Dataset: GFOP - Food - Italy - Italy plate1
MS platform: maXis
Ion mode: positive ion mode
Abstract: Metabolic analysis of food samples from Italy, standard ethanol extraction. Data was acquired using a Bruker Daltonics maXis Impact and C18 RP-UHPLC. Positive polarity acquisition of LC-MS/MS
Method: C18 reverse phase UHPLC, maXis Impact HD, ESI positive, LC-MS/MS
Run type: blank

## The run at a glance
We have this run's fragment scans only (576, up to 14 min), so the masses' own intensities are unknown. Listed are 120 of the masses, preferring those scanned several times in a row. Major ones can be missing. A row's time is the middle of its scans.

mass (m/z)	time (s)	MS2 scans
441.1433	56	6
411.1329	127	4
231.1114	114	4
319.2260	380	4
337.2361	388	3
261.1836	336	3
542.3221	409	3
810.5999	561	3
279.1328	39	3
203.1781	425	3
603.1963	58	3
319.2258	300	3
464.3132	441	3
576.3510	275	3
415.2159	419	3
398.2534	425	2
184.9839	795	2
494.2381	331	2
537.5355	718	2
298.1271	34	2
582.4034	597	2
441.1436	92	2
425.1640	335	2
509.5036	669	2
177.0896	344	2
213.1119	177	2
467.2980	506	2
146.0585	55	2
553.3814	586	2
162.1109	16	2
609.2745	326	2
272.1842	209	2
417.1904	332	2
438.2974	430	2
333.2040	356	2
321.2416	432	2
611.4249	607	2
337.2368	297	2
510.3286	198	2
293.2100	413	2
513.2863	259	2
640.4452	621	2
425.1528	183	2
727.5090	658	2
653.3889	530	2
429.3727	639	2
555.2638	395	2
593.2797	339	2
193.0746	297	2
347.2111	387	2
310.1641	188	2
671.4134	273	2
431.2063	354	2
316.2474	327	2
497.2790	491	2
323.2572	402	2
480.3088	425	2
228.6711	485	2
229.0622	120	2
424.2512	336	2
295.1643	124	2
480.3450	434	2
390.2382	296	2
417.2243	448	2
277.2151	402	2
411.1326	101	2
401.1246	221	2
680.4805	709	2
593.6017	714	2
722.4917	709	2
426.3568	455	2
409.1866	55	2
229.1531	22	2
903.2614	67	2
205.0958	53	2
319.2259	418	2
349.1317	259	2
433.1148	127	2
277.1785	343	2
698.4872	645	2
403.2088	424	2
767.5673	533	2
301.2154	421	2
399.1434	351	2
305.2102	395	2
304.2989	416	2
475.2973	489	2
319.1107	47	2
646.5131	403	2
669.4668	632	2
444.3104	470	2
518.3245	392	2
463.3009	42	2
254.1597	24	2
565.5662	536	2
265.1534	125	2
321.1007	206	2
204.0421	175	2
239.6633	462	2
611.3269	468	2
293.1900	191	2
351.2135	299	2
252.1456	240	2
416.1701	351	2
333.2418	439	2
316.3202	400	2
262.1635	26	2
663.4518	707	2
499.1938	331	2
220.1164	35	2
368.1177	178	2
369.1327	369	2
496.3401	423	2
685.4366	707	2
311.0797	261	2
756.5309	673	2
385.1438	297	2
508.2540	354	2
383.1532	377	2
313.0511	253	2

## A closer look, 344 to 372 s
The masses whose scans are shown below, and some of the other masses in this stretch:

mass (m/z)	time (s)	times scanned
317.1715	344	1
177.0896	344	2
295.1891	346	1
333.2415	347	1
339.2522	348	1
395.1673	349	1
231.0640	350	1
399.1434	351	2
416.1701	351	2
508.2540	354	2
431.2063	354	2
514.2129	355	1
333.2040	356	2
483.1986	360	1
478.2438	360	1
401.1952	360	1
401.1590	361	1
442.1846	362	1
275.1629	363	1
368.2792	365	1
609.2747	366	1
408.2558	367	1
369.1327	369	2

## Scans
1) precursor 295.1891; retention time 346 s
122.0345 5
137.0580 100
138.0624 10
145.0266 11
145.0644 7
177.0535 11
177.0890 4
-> Ion C17H27O4+, likely [M+H]+ of C17H26O4; structure open. Confidence 0.99. Likely class: Phenols.
Peak assignments:
m/z 177.0890 C11H13O2+
m/z 145.0644 C10H9O+
m/z 145.0266 C9H5O2+
m/z 137.0580 C8H9O2+
Chance of each structure for C17H26O4 [M+H]+:
6-Gingerol, CCCCCC(O)CC(=O)CCc1ccc(O)c(OC)c1, p=20%
none of these, p=80%

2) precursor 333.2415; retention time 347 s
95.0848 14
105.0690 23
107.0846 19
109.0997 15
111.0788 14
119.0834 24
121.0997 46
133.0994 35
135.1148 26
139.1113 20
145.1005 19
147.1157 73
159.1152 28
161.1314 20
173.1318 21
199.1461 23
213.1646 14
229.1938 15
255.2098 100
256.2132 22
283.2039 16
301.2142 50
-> Ion formula C21H33O3+; adduct and structure open. Confidence 1.00.
Peak assignments:
m/z 301.2142 C20H29O2+ loss of CH4O
m/z 283.2039 C20H27O+
m/z 255.2098 C19H27+ loss of C2H6O3
m/z 229.1938 C17H25+
m/z 199.1461 C15H19+
m/z 173.1318 C13H17+
m/z 161.1314 C12H17+
m/z 159.1152 C12H15+
m/z 147.1157 C11H15+
m/z 145.1005 C11H13+
m/z 139.1113 C9H15O+
m/z 135.1148 C10H15+
m/z 133.0994 C10H13+
m/z 121.0997 C9H13+
m/z 119.0834 C9H11+
m/z 111.0788 C7H11O+
m/z 109.0997 C8H13+
m/z 107.0846 C8H11+
m/z 105.0690 C8H9+
m/z 95.0848 C7H11+
Chance of each structure for C21H32O3 [M+H]+:
C=C1CC23CCC4C(C)(C(=O)O)CCCC4(C)C2CCC1(OC)C3, p=25%
COC1CC2C(=CCC3C(C)(C(=O)O)CCCC23C)C=C1C(C)C, p=4%
C=C1C2CCC3(CCC4C(C)(C(=O)OC)CCCC4(C)C3C2)C1O, p=3%
none of these, p=68%

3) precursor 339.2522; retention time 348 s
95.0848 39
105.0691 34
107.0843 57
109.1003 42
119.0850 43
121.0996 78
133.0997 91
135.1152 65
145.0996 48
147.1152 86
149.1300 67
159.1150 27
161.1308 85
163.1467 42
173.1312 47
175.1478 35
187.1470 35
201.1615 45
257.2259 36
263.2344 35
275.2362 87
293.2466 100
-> Ion formula C20H35O4+; adduct and structure open. Confidence 1.00.
Peak assignments:
m/z 293.2466 C19H33O2+ loss of CH2O2
m/z 275.2362 C19H31O+ loss of CH2O2 + H2O
m/z 263.2344 C18H31O+ loss of C2H4O3
m/z 257.2259 C19H29+
m/z 175.1478 C13H19+
m/z 173.1312 C13H17+
m/z 163.1467 C12H19+
m/z 161.1308 C12H17+
m/z 159.1150 C12H15+
m/z 149.1300 C11H17+
m/z 147.1152 C11H15+
m/z 145.0996 C11H13+
m/z 135.1152 C10H15+
m/z 133.0997 C10H13+
m/z 121.0996 C9H13+
m/z 119.0850 C9H11+
m/z 109.1003 C8H13+
m/z 107.0843 C8H11+
m/z 105.0691 C8H9+
m/z 95.0848 C7H11+

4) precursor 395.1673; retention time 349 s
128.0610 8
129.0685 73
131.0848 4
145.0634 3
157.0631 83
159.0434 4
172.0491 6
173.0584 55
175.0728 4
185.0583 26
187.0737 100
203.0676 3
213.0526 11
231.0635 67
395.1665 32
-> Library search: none. Formula candidates: C20H27O8+ 0.39.

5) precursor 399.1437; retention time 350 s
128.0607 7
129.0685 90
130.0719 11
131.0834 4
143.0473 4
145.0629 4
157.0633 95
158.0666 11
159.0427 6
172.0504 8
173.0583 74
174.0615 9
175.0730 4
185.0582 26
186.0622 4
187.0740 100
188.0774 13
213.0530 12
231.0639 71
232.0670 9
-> C22H22O7, seen as [M+H]+. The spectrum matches Deoxypodophyllotoxin, COc1cc(C2c3cc4c(cc3CC3COC(=O)C32)OCO4)cc(OC)c1OC (MSI level 2).
Peak assignments:
m/z 231.0639 C13H11O4+
m/z 213.0530 C13H9O3+
m/z 187.0740 C12H11O2+
m/z 185.0582 C12H9O2+
m/z 175.0730 C11H11O2+
m/z 173.0583 C11H9O2+
m/z 159.0427 C10H7O2+
m/z 157.0633 C11H9O+
m/z 145.0629 C10H9O+
m/z 143.0473 C10H7O+
m/z 131.0834 C10H11+
m/z 129.0685 C10H9+

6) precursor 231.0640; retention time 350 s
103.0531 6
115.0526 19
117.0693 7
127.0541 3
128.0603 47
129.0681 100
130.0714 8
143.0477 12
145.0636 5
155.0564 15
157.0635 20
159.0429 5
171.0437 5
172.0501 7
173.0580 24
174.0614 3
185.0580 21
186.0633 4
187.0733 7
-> Ion formula C13H11O4+; adduct and structure open. Confidence 1.00.
Peak assignments:
m/z 187.0733 C12H11O2+ loss of CO2
m/z 185.0580 C12H9O2+ loss of CH2O2
m/z 173.0580 C11H9O2+ loss of C2H2O2
m/z 171.0437 C11H7O2+ loss of C2H4O2
m/z 159.0429 C10H7O2+ loss of C3H4O2
m/z 157.0635 C11H9O+ loss of C2H2O3
m/z 145.0636 C10H9O+ loss of C3H2O3
m/z 143.0477 C10H7O+ loss of C3H4O3
m/z 129.0681 C10H9+
m/z 117.0693 C9H9+
m/z 115.0526 C9H7+
m/z 103.0531 C8H7+

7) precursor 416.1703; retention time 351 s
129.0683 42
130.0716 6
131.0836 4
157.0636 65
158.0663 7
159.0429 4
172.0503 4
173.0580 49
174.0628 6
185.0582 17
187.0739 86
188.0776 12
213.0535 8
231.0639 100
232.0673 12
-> Appears at about the same time as scan 5, and together they fit one molecule, C22H22O7, as [M+H]+ there and [M+NH4]+ here. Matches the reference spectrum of Deoxypodophyllotoxin. Formula C22H22O7, ion [M+NH4]+, structure COc1cc(C2c3cc4c(cc3CC3COC(=O)C32)OCO4)cc(OC)c1OC.
Peak assignments:
m/z 231.0639 C13H11O4+
m/z 187.0739 C12H11O2+
m/z 185.0582 C12H9O2+
m/z 173.0580 C11H9O2+
m/z 157.0636 C11H9O+
m/z 129.0683 C10H9+

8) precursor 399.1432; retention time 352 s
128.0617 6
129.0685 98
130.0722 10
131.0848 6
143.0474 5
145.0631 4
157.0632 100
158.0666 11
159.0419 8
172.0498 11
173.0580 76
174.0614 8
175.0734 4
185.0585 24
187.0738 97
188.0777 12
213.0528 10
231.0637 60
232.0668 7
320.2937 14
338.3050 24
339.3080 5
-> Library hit: Deoxypodophyllotoxin; C22H22O7; [M+H]+; COc1cc(C2c3cc4c(cc3CC3COC(=O)C32)OCO4)cc(OC)c1OC.
Peak assignments:
m/z 231.0637 C13H11O4+
m/z 213.0528 C13H9O3+
m/z 187.0738 C12H11O2+
m/z 185.0585 C12H9O2+
m/z 175.0734 C11H11O2+
m/z 173.0580 C11H9O2+
m/z 159.0419 C10H7O2+
m/z 157.0632 C11H9O+
m/z 145.0631 C10H9O+
m/z 143.0474 C10H7O+
m/z 131.0848 C10H11+
m/z 129.0685 C10H9+

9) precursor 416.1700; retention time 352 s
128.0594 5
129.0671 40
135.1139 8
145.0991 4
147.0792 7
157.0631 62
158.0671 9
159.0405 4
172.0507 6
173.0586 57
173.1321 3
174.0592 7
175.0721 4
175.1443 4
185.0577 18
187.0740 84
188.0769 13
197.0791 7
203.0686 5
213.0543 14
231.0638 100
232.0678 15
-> Appears at about the same time as scan 5, and together they fit one molecule, C22H22O7, as [M+H]+ there and [M+NH4]+ here. Level 3: C22H22O7 | [M+NH4]+ | Deoxypodophyllotoxin or isomer | COc1cc(C2c3cc4c(cc3CC3COC(=O)C32)OCO4)cc(OC)c1OC.
Peak assignments:
m/z 231.0638 C13H11O4+
m/z 187.0740 C12H11O2+
m/z 185.0577 C12H9O2+
m/z 173.0586 C11H9O2+
m/z 157.0631 C11H9O+
m/z 129.0671 C10H9+

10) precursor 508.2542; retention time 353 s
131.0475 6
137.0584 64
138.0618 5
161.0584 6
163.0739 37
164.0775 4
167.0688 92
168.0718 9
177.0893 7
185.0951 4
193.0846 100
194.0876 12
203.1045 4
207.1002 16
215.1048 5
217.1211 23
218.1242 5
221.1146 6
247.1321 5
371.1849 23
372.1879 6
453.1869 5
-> Ion formula C26H38NO9+; adduct and structure open. Confidence 0.99.
Peak assignments:
m/z 247.1321 C15H19O3+
m/z 221.1146 C13H17O3+
m/z 217.1211 C14H17O2+
m/z 215.1048 C14H15O2+
m/z 207.1002 C12H15O3+
m/z 203.1045 C13H15O2+
m/z 193.0846 C11H13O3+
m/z 185.0951 C13H13O+
m/z 177.0893 C11H13O2+
m/z 167.0688 C9H11O3+
m/z 163.0739 C10H11O2+
m/z 161.0584 C10H9O2+
m/z 137.0584 C8H9O2+
m/z 131.0475 C9H7O+

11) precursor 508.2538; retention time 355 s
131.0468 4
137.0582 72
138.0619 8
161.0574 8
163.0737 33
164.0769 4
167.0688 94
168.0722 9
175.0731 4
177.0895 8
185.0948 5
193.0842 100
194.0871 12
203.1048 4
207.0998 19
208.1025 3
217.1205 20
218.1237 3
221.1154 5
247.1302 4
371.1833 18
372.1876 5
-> Tentatively COc1cc(CCC(CC(CCc2cc(OC)c(O)c(OC)c2)OC(C)=O)OC(C)=O)ccc1O (C26H34O9, [M+NH4]+). Confidence 0.55.
Peak assignments:
m/z 371.1833 C22H27O5+
m/z 221.1154 C13H17O3+
m/z 217.1205 C14H17O2+
m/z 207.0998 C12H15O3+
m/z 203.1048 C13H15O2+
m/z 193.0842 C11H13O3+
m/z 185.0948 C13H13O+
m/z 177.0895 C11H13O2+
m/z 175.0731 C11H11O2+
m/z 167.0688 C9H11O3+
m/z 163.0737 C10H11O2+
m/z 161.0574 C10H9O2+
m/z 137.0582 C8H9O2+
m/z 131.0468 C9H7O+
Chance of each structure for C26H34O9 [M+NH4]+:
COc1cc(CCC(CC(CCc2cc(OC)c(O)c(OC)c2)OC(C)=O)OC(C)=O)ccc1O, p=55%
none of these, p=45%

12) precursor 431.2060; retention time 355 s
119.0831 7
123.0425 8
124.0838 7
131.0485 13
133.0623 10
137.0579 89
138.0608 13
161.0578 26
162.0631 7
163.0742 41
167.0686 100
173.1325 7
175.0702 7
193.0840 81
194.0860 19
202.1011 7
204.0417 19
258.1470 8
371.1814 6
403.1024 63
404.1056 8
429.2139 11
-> Ion formula C24H31O7+; adduct and structure open. This scan alone may not settle the call. Confidence 0.90.
Peak assignments:
m/z 371.1814 C22H27O5+ loss of C2H4O2
m/z 193.0840 C11H13O3+
m/z 173.1325 C13H17+
m/z 167.0686 C9H11O3+
m/z 163.0742 C10H11O2+
m/z 161.0578 C10H9O2+
m/z 137.0579 C8H9O2+
m/z 133.0623 C9H9O+
m/z 131.0485 C9H7O+
m/z 123.0425 C7H7O2+
m/z 119.0831 C9H11+

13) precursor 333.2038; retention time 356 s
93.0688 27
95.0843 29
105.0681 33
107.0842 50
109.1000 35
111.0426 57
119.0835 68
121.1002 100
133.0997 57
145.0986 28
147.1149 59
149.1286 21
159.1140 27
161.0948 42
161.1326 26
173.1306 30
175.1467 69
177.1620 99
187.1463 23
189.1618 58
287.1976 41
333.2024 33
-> Ion C20H29O4+, likely [M+H]+ of C20H28O4; structure open. Confidence 0.88.
Peak assignments:
m/z 333.2024 precursor
m/z 287.1976 C19H27O2+ loss of CH2O2
m/z 189.1618 C14H21+
m/z 187.1463 C14H19+
m/z 177.1620 C13H21+
m/z 175.1467 C13H19+
m/z 173.1306 C13H17+
m/z 161.1326 C12H17+
m/z 161.0948 C11H13O+
m/z 159.1140 C12H15+
m/z 147.1149 C11H15+
m/z 145.0986 C11H13+
m/z 133.0997 C10H13+
m/z 121.1002 C9H13+
m/z 119.0835 C9H11+
m/z 111.0426 C6H7O2+
m/z 109.1000 C8H13+
m/z 107.0842 C8H11+
m/z 105.0681 C8H9+
m/z 95.0843 C7H11+
m/z 93.0688 C7H9+

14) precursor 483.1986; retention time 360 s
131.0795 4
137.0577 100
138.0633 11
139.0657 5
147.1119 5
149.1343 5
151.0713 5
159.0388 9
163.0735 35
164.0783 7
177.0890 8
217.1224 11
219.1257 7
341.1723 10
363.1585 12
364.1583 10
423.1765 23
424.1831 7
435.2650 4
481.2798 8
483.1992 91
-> Tentatively Diacetoxy-1,7-bis-(4-hydroxy-3-methoxy-phenyl)heptane, COc1cc(CCC(CC(CCc2ccc(O)c(OC)c2)OC(C)=O)OC(C)=O)ccc1O (C25H32O8, [M+Na]+). Confidence 0.67.
Peak assignments:
m/z 483.1992 precursor
m/z 363.1585 C23H23O4+
m/z 217.1224 C14H17O2+
m/z 177.0890 C11H13O2+
m/z 163.0735 C10H11O2+
m/z 159.0388 C8H8NaO2+
m/z 151.0713 C7H12NaO2+
Chance of each structure for C25H32O8 [M+Na]+:
Diacetoxy-1,7-bis-(4-hydroxy-3-methoxy-phenyl)heptane, COc1cc(CCC(CC(CCc2ccc(O)c(OC)c2)OC(C)=O)OC(C)=O)ccc1O, p=67%
none of these, p=33%

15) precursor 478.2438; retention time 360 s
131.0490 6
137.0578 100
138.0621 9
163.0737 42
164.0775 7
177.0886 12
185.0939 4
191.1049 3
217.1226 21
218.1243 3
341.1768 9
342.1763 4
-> Comes out with scan 14, and together they fit one molecule, C25H32O8, as [M+Na]+ there and [M+NH4]+ here. Tentatively Diacetoxy-1,7-bis-(4-hydroxy-3-methoxy-phenyl)heptane, COc1cc(CCC(CC(CCc2ccc(O)c(OC)c2)OC(C)=O)OC(C)=O)ccc1O (C25H32O8, [M+NH4]+). Confidence 0.60.
Peak assignments:
m/z 217.1226 C14H17O2+
m/z 177.0886 C11H13O2+
m/z 163.0737 C10H11O2+
m/z 137.0578 C8H9O2+
m/z 131.0490 C9H7O+
Chance of each structure for C25H32O8 [M+NH4]+:
Diacetoxy-1,7-bis-(4-hydroxy-3-methoxy-phenyl)heptane, COc1cc(CCC(CC(CCc2ccc(O)c(OC)c2)OC(C)=O)OC(C)=O)ccc1O, p=60%
none of these, p=40%

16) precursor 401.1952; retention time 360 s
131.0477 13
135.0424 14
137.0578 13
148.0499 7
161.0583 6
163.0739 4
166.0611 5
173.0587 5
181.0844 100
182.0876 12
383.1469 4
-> Ion C23H29O6+, likely [M+H]+ of C23H28O6; structure open. Confidence 0.70.
Peak assignments:
m/z 181.0844 C10H13O3+
m/z 173.0587 C11H9O2+
m/z 161.0583 C10H9O2+
m/z 137.0578 C8H9O2+
m/z 135.0424 C8H7O2+
m/z 131.0477 C9H7O+

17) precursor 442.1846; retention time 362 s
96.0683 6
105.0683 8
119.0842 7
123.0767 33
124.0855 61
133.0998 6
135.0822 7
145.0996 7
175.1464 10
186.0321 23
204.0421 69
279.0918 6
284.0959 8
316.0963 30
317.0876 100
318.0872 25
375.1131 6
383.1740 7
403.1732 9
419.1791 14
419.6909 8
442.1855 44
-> Ion formula C24H28NO7+; adduct and structure open. Another ion of the same compound would help confirm this. Confidence 0.97.
Peak assignments:
m/z 442.1855 precursor
m/z 403.1732 C22H27O7+ loss of C2HN
m/z 175.1464 C13H19+
m/z 145.0996 C11H13+
m/z 133.0998 C10H13+
m/z 119.0842 C9H11+
m/z 105.0683 C8H9+

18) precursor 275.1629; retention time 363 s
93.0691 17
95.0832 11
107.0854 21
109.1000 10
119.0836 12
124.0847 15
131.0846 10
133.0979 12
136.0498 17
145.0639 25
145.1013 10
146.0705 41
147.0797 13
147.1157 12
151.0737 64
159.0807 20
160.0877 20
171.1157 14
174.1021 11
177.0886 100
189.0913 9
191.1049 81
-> Ion formula C17H23O3+; adduct and structure open. Confidence 0.99.
Peak assignments:
m/z 191.1049 C12H15O2+ loss of C5H8O
m/z 189.0913 C12H13O2+ loss of C5H10O
m/z 177.0886 C11H13O2+ loss of C6H10O
m/z 171.1157 C13H15+
m/z 159.0807 C11H11O+
m/z 151.0737 C9H11O2+
m/z 147.1157 C11H15+
m/z 147.0797 C10H11O+
m/z 145.1013 C11H13+
m/z 145.0639 C10H9O+
m/z 131.0846 C10H11+
m/z 119.0836 C9H11+
m/z 109.1000 C8H13+
m/z 107.0854 C8H11+
m/z 95.0832 C7H11+
m/z 93.0691 C7H9+

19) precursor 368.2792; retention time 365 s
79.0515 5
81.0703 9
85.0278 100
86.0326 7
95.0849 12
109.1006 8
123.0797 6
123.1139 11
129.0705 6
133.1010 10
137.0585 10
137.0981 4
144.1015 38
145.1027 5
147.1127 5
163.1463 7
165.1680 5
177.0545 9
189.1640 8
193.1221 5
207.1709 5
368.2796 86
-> Ion formula C21H38NO4+; adduct and structure open. Confidence 1.00. Likely class: Fatty Acyls.
Peak assignments:
m/z 368.2796 precursor
m/z 207.1709 C14H23O+
m/z 193.1221 C12H17O2+
m/z 189.1640 C14H21+
m/z 177.0545 C10H9O3+
m/z 163.1463 C12H19+
m/z 144.1015 C7H14NO2+
m/z 137.0585 C8H9O2+
m/z 133.1010 C10H13+
m/z 123.0797 C8H11O+
m/z 109.1006 C8H13+
m/z 95.0849 C7H11+
m/z 85.0278 C4H5O2+
m/z 81.0703 C6H9+

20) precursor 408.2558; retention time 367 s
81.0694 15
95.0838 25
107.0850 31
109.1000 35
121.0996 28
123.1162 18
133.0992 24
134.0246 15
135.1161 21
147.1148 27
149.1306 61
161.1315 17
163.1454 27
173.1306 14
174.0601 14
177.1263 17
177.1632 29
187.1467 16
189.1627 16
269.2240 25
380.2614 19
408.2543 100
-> Ion formula C23H38NO3S+; adduct and structure open. Confidence 0.97.
Peak assignments:
m/z 408.2543 precursor
m/z 380.2614 C22H38NO2S+ loss of CO
m/z 269.2240 C20H29+
m/z 189.1627 C14H21+
m/z 187.1467 C14H19+
m/z 177.1632 C13H21+
m/z 177.1263 C12H17O+
m/z 173.1306 C13H17+
m/z 163.1454 C12H19+
m/z 161.1315 C12H17+
m/z 149.1306 C11H17+
m/z 147.1148 C11H15+
m/z 135.1161 C10H15+
m/z 134.0246 C4H8NO2S+
m/z 133.0992 C10H13+
m/z 123.1162 C9H15+
m/z 121.0996 C9H13+
m/z 109.1000 C8H13+
m/z 107.0850 C8H11+
m/z 95.0838 C7H11+
m/z 81.0694 C6H9+

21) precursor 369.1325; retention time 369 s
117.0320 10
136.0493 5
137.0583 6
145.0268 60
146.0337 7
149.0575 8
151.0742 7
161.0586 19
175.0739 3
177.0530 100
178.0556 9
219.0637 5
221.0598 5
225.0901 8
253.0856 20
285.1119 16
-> [M+H]+, C21H20O6, C(=CC(=O)CC(=O)C=Cc1ccc(O)c(OC)c1)c1ccc(O)c(OC)c1, curcumin [level 2] Could also be COc1cc(C=CC(=O)C=C(O)C=Cc2ccc(O)c(OC)c2)ccc1O.
Peak assignments:
m/z 285.1119 C17H17O4+ loss of C4H4O2
m/z 253.0856 C16H13O3+
m/z 225.0901 C15H13O2+
m/z 221.0598 C15H9O2+
m/z 219.0637 C12H11O4+
m/z 177.0530 C10H9O3+
m/z 175.0739 C11H11O2+
m/z 161.0586 C10H9O2+
m/z 151.0742 C9H11O2+
m/z 149.0575 C9H9O2+
m/z 145.0268 C9H5O2+
m/z 137.0583 C8H9O2+
m/z 117.0320 C8H5O+

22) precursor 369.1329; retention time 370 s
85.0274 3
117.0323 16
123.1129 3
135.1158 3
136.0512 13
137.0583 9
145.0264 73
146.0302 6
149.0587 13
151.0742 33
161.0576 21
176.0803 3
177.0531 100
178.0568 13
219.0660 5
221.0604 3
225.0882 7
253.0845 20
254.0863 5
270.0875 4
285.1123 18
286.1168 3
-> curcumin, C21H20O6, [M+H]+, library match (level 2). SMILES COc1cc(C=CC(=O)CC(=O)C=Cc2ccc(O)c(OC)c2)ccc1O The isomer COc1cc(C=CC(=O)C=C(O)C=Cc2ccc(O)c(OC)c2)ccc1O fits about as well.
Peak assignments:
m/z 285.1123 C17H17O4+ loss of C4H4O2
m/z 253.0845 C16H13O3+
m/z 225.0882 C15H13O2+
m/z 177.0531 C10H9O3+
m/z 161.0576 C10H9O2+
m/z 151.0742 C9H11O2+
m/z 149.0587 C9H9O2+
m/z 145.0264 C9H5O2+
m/z 137.0583 C8H9O2+
m/z 117.0323 C8H5O+

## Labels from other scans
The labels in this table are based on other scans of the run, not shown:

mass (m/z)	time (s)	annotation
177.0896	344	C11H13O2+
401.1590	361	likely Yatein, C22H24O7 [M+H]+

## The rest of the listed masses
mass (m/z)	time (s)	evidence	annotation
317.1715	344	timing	probably [M+Na]+ of the molecule that gives 295.1891 (C17H26O4)
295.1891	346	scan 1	probably C17H26O4 [M+H]+
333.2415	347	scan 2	C21H33O3+
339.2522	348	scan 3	C20H35O4+
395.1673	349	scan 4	unlabelled
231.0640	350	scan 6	C13H11O4+
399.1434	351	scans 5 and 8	putatively Deoxypodophyllotoxin, C22H22O7 [M+H]+
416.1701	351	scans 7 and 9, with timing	probably [M+NH4]+ of the molecule that gives 399.1434 (putatively Deoxypodophyllotoxin)
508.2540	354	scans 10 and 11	tentatively COc1cc(CCC(CC(CCc2cc(OC)c(O)c(OC)c2)OC(C)=O)OC(C)=O)ccc1O, C26H34O9 [M+NH4]+
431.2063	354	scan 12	probably C24H31O7+
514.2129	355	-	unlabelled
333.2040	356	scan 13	probably C20H28O4 [M+H]+
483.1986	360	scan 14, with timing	probably [M+Na]+ of the molecule that gives 478.2438 (C25H32O8)
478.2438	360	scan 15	tentatively Diacetoxy-1,7-bis-(4-hydroxy-3-methoxy-phenyl)heptane, C25H32O8 [M+NH4]+
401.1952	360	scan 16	probably C23H28O6 [M+H]+
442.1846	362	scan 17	probably C24H28NO7+
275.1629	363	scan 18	C17H23O3+
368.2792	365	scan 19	C21H38NO4+
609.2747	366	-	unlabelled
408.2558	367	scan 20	C23H38NO3S+
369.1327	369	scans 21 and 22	putatively curcumin or an isomer, C21H20O6 [M+H]+

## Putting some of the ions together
- At 346 s, 2 masses probably come from one molecule, C17H26O4: 295.1891 [M+H]+ and 317.1715 [M+Na]+.
- At 351 s, 2 masses probably come from one molecule, putatively Deoxypodophyllotoxin (C22H22O7): 399.1434 [M+H]+ and 416.1701 [M+NH4]+.
- At 360 s, 2 masses probably come from one molecule, tentatively Diacetoxy-1,7-bis-(4-hydroxy-3-methoxy-phenyl)heptane (C25H32O8): 478.2438 [M+NH4]+ and 483.1986 [M+Na]+.